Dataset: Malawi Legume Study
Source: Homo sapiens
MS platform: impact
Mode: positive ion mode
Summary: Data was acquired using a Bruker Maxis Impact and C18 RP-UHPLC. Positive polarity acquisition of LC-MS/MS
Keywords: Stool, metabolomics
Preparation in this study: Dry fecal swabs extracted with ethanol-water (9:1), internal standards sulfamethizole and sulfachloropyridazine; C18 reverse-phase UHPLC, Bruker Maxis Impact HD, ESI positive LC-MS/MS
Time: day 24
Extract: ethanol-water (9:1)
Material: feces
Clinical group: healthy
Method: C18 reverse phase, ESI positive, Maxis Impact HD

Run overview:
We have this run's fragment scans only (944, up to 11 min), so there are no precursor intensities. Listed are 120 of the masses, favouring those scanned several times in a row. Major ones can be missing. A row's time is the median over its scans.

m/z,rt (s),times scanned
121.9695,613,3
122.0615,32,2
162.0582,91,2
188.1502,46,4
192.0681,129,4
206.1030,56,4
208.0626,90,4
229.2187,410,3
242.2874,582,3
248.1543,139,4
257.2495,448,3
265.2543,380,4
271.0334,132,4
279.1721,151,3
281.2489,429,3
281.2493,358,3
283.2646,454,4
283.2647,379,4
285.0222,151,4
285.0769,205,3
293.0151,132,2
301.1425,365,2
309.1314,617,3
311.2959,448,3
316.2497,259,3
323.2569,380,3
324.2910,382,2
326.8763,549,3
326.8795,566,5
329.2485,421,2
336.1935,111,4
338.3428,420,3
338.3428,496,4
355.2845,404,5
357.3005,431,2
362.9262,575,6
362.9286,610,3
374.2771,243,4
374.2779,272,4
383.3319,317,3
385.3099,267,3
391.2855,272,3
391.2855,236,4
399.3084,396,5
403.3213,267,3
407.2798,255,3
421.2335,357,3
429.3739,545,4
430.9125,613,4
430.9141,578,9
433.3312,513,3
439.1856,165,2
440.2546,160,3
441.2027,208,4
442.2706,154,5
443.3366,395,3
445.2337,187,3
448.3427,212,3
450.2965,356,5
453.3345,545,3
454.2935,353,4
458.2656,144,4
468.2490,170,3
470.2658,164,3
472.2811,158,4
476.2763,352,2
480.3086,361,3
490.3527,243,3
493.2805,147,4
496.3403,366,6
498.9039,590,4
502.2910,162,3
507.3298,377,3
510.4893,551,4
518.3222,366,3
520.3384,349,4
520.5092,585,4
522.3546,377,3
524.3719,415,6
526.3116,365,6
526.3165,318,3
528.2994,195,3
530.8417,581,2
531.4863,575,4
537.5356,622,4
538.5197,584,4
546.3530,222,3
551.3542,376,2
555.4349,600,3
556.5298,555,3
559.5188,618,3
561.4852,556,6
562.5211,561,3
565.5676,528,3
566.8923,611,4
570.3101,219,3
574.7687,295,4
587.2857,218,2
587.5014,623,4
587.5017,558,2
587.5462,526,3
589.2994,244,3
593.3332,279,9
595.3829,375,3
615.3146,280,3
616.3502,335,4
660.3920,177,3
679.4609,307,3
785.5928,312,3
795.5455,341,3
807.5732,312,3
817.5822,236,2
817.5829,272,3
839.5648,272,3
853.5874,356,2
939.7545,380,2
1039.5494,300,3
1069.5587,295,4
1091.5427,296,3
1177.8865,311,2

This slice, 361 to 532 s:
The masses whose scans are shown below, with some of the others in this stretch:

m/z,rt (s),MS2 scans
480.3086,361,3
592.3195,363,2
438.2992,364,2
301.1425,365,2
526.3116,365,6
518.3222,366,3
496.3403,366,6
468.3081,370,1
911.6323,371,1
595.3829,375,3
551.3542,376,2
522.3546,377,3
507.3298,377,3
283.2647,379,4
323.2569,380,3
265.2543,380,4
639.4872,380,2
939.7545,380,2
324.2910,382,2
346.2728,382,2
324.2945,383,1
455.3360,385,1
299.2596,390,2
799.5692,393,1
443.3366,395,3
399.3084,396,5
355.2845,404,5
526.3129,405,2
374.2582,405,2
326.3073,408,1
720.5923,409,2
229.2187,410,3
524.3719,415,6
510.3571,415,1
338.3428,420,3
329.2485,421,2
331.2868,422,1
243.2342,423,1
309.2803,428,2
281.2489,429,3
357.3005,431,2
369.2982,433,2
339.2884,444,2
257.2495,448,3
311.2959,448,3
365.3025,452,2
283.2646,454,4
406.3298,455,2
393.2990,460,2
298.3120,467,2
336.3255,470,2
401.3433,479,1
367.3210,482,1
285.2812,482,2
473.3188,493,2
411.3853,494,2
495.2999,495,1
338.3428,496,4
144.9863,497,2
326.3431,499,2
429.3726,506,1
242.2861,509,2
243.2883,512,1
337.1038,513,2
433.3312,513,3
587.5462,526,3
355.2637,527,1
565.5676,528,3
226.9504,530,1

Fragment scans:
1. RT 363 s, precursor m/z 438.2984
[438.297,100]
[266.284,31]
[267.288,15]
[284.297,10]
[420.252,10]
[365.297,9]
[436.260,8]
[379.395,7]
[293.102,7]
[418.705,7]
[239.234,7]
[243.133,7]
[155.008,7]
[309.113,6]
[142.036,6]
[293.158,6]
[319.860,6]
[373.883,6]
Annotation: Ion formula probably C21H45NO6P+.

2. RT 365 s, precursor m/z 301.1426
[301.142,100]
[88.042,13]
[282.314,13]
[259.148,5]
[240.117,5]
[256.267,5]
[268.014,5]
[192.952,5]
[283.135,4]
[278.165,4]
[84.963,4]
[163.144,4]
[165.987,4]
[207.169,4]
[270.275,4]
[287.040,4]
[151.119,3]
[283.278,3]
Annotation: Ion formula probably C16H22NaO4+. A better scan would help confirm this.

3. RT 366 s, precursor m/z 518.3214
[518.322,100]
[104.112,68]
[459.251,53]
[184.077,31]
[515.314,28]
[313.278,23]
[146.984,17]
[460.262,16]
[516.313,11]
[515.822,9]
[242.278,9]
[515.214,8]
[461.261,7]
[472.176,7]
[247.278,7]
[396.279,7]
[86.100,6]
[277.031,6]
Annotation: Ion formula C24H50NNaO7P+; adduct and structure open.

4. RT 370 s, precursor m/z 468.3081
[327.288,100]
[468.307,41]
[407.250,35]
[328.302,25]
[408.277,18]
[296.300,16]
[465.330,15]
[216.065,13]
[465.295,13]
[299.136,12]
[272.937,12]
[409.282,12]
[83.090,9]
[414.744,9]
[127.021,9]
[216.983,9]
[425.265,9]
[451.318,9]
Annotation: Ion formula C22H47NO7P+; adduct and structure open.

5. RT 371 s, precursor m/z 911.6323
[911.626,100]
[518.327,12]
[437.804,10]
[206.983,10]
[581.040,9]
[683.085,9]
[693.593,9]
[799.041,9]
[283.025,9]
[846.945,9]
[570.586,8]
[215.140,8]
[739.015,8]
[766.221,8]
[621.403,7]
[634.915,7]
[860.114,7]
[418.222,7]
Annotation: Ion formula probably C45H92NaO16+. This ion alone may not settle the call.

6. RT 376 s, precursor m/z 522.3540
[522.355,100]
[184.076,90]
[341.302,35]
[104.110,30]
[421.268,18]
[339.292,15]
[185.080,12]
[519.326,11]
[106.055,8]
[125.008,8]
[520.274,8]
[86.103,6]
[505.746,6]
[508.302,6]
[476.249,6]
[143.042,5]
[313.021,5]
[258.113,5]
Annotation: Ion formula C26H53NO7P+; adduct and structure open.

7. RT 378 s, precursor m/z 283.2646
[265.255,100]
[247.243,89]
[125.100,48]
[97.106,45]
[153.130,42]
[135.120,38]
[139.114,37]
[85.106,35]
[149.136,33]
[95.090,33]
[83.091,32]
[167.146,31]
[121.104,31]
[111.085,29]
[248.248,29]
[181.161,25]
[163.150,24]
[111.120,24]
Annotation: Ion formula C18H35O2+; adduct and structure open. A better scan would help confirm this. Some main peaks are unassigned, so the spectrum may be mixed.

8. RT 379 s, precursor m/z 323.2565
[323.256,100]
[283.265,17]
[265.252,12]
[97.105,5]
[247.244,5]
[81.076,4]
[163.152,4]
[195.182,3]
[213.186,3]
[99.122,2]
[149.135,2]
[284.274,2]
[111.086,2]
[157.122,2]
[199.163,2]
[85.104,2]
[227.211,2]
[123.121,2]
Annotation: Ion formula probably C20H35O3+. A better scan would help confirm this. Estimated probability 0.86.
Peaks:
157.122 C9H17O2+
213.186 C13H25O2+
247.244 C18H31+ (loss of C2H4O3)
265.252 C18H33O+ (loss of C2H2O2)
323.256 C20H35O3+ (precursor)

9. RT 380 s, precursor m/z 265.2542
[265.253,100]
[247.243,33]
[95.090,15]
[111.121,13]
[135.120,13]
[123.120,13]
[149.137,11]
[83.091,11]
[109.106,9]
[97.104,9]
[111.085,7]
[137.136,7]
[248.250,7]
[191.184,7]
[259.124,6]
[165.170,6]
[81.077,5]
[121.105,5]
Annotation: Ion formula C18H33O+; adduct and structure open.

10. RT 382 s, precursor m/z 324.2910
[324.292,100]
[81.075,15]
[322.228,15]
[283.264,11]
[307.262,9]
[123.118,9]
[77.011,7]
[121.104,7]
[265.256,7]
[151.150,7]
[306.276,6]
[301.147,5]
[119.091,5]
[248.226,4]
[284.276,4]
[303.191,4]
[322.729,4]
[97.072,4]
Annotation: Ion formula probably C20H38NO2+.

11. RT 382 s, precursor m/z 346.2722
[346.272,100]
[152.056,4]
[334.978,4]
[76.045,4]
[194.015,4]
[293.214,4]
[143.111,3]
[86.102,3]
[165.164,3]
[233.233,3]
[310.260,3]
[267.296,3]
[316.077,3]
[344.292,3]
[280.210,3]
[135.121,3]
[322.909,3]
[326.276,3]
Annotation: Ion formula probably C22H36NO2+. A better scan would help confirm this.

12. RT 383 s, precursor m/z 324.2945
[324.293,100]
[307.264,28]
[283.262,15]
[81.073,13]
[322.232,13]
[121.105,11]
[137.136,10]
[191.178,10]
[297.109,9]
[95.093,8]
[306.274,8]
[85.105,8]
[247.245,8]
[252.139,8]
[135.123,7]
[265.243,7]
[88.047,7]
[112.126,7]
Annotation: No annotation.

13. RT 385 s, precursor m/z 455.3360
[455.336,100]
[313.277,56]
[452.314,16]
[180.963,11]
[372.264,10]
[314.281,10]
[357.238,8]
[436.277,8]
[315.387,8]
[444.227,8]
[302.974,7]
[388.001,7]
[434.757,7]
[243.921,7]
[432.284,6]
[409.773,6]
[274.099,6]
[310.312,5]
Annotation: Ion formula probably C24H48NaO6+. A better scan would help confirm this.

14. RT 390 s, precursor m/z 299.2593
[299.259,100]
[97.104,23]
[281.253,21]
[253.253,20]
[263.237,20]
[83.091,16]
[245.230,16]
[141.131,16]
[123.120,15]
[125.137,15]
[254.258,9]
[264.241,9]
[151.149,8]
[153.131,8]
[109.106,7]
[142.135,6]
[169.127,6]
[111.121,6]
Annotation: Ion formula C18H35O3+; adduct and structure open. A better scan would help confirm this.

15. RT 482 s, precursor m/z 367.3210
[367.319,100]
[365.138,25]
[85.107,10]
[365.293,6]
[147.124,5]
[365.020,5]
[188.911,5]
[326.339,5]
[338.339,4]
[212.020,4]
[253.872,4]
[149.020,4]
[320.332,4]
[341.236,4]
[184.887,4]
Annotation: Ion formula probably C23H43O3+. A better scan would help confirm this.

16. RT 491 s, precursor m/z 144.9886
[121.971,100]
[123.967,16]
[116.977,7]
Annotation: Likely inorganic or metal-containing ion. Estimated probability 0.80.

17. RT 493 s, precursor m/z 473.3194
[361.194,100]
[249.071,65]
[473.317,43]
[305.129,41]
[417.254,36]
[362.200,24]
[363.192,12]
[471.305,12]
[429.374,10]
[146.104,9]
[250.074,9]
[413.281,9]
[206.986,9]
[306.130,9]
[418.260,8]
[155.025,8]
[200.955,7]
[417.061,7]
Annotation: Likely formula C29H45O3P ([M+H]+, ion C29H46O3P+). Estimated probability 0.90.
Peaks:
305.129 C17H22O3P+
361.194 C21H30O3P+
417.254 C25H38O3P+ (loss of C4H8)
473.317 C29H46O3P+ (precursor)
Ranked candidates for C29H45O3P [M+H]+:
CC(C)(C)c1ccc(OP(C)(=O)Oc2ccc(C(C)(C)C)cc2C(C)(C)C)c(C(C)(C)C)c1, p=0.25
bis(2,4-ditert-butylphenyl) methyl phosphite, COP(Oc1ccc(C(C)(C)C)cc1C(C)(C)C)Oc1ccc(C(C)(C)C)cc1C(C)(C)C, p=0.14
Cc1cc(C(C)(C)C)c(OP(O)Oc2ccc(C(C)(C)C)cc2C(C)(C)C)c(C(C)(C)C)c1, p=0.11
not listed, p=0.50

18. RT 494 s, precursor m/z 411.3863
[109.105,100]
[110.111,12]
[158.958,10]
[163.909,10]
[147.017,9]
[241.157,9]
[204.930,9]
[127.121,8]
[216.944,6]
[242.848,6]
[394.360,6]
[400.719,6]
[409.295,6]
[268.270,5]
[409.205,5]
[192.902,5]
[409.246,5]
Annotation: Ion formula C26H51O3+; adduct and structure open. A better scan would help confirm this. Some main peaks are unassigned, so the spectrum may be mixed.

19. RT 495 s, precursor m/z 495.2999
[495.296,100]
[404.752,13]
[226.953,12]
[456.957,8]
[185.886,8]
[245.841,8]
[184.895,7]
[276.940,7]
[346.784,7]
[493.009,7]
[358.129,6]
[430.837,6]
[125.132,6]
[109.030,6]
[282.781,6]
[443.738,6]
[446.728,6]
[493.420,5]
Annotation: Appears at about the same time as scan 17, and together they fit one molecule, C29H45O3P, as [M+H]+ there and [M+Na]+ here. The ion is then C29H45NaO3P+.

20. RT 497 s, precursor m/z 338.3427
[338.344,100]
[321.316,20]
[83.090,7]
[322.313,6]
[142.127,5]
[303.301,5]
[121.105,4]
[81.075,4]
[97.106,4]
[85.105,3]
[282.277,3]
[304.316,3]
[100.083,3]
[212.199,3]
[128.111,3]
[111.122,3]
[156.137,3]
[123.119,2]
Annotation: Probably FA 22:1 amide, C22H43NO, as [M+H]+.

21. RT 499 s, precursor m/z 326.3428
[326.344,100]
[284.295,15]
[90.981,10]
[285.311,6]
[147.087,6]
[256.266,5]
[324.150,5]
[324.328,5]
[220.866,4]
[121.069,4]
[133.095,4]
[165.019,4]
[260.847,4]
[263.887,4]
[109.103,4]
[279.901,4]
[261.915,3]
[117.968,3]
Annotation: Ion formula probably C21H44NO+.

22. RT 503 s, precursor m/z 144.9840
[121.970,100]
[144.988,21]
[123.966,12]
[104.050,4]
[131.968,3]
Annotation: Ion formula probably C5H2N2NaS+. A better scan would help confirm this. Some main peaks are unassigned, so the spectrum may be mixed.

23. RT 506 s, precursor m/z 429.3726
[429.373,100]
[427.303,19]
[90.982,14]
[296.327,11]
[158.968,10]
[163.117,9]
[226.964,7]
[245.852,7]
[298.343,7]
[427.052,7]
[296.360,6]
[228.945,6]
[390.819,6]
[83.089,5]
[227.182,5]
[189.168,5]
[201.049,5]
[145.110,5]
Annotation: Ion formula probably C29H49O2+.

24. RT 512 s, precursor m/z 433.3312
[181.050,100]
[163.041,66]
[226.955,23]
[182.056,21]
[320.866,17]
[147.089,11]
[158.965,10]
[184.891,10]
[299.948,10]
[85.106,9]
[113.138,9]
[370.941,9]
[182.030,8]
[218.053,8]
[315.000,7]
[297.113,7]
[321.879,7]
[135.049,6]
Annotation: Ion formula C27H45O4+; adduct and structure open. Some main peaks are unassigned, so the spectrum may be mixed.

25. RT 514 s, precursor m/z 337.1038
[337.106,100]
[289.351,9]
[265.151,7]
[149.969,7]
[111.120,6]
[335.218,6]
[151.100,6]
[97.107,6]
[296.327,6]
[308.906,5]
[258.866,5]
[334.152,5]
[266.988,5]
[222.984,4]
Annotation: Ion formula probably C18H18NaO5+. A better scan would help confirm this.

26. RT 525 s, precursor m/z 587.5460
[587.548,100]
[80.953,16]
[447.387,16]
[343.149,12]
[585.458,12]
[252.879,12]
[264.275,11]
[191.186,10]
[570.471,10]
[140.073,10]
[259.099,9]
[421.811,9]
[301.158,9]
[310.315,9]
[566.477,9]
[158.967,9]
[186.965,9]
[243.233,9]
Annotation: Ion formula probably C36H72N2NaO2+. This ion alone may not settle the call.

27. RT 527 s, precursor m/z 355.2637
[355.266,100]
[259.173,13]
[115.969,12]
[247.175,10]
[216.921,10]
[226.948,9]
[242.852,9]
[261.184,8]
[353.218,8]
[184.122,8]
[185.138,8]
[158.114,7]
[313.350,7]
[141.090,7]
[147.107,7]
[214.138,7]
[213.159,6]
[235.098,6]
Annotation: Ion formula probably C24H35O2+. A better scan would help confirm this.

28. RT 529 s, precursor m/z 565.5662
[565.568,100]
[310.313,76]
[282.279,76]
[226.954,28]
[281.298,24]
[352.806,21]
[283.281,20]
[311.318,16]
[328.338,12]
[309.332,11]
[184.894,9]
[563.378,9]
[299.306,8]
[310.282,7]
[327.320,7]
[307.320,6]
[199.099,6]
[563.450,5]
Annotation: Ion formula probably C36H73N2O2+. Estimated probability 0.74.
Peaks:
282.279 C18H36NO+
299.306 C18H39N2O+
310.313 C20H40NO+
565.568 C36H73N2O2+ (precursor)
Ranked candidates for C36H72N2O2 [M+H]+:
N-[2-(hexadecanoylamino)ethyl]octadecanamide, CCCCCCCCCCCCCCCCCC(=O)NCCNC(=O)CCCCCCCCCCCCCCC, p=0.32
N-[4-(hexadecanoylamino)butyl]hexadecanamide, CCCCCCCCCCCCCCCC(=O)NCCCCNC(=O)CCCCCCCCCCCCCCC, p=0.04
not listed, p=0.64

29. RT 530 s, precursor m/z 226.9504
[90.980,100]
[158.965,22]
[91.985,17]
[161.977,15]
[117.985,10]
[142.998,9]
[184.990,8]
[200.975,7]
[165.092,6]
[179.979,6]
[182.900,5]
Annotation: Likely salt cluster ion. A better scan would help confirm this. Estimated probability 0.90.

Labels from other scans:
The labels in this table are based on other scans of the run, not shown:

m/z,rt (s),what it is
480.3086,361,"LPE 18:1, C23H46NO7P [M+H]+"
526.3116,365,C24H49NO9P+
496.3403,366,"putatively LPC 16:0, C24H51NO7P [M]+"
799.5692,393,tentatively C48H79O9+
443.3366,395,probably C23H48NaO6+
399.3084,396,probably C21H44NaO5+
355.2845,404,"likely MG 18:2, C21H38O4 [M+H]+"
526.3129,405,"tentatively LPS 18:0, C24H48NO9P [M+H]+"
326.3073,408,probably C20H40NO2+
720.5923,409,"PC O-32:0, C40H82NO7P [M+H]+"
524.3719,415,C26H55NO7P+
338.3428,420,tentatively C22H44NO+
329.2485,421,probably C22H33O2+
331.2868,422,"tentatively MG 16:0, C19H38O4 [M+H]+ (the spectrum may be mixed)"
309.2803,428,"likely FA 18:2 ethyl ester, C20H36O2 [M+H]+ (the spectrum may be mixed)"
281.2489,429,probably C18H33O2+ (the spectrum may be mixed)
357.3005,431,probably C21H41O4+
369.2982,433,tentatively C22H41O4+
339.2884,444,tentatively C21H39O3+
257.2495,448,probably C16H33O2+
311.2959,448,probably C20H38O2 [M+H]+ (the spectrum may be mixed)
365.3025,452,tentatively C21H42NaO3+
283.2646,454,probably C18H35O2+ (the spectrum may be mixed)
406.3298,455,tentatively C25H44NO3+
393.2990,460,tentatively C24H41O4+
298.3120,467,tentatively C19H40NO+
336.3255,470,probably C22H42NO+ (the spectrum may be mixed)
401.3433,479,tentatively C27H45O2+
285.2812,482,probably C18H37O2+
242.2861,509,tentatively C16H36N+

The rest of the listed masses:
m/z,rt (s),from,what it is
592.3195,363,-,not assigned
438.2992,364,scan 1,tentatively C21H45NO6P+
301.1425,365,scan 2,tentatively C16H22NaO4+
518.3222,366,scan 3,probably C24H50NNaO7P+
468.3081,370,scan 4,probably C22H47NO7P+
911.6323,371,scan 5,tentatively C45H92NaO16+
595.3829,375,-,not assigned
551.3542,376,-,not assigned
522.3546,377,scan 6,probably C26H53NO7P+
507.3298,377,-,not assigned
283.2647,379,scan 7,probably C18H35O2+ (the spectrum may be mixed)
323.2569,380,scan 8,tentatively C20H35O3+
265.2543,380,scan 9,probably C18H33O+
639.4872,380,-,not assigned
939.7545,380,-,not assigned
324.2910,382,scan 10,tentatively C20H38NO2+
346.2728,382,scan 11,tentatively C22H36NO2+
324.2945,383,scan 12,not assigned
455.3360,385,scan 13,tentatively C24H48NaO6+
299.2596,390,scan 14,probably C18H35O3+
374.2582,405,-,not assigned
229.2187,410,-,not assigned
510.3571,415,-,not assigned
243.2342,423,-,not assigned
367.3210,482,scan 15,tentatively C23H43O3+
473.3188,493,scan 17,probably C29H45O3P [M+H]+
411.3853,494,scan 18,probably C26H51O3+ (the spectrum may be mixed)
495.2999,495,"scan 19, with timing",probably [M+Na]+ of the molecule that gives 473.3188 (C29H45O3P)
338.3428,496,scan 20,"likely FA 22:1 amide, C22H43NO [M+H]+, usually a lab contaminant"
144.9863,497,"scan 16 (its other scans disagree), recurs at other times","probably an inorganic or metal-containing ion (perhaps background, or a peak's tail)"
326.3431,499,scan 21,tentatively C21H44NO+
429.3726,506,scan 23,tentatively C29H49O2+
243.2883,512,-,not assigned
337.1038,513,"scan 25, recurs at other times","tentatively C18H18NaO5+ (perhaps background, or a peak's tail)"
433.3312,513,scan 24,probably C27H45O4+ (the spectrum may be mixed)
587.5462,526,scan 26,tentatively C36H72N2NaO2+
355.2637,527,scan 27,tentatively C24H35O2+
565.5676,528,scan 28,tentatively C36H73N2O2+
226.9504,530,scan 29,probably a salt cluster ion

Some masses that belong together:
- At 493 s, 2 masses probably come from one molecule, C29H45O3P: 473.3188 [M+H]+ and 495.2999 [M+Na]+.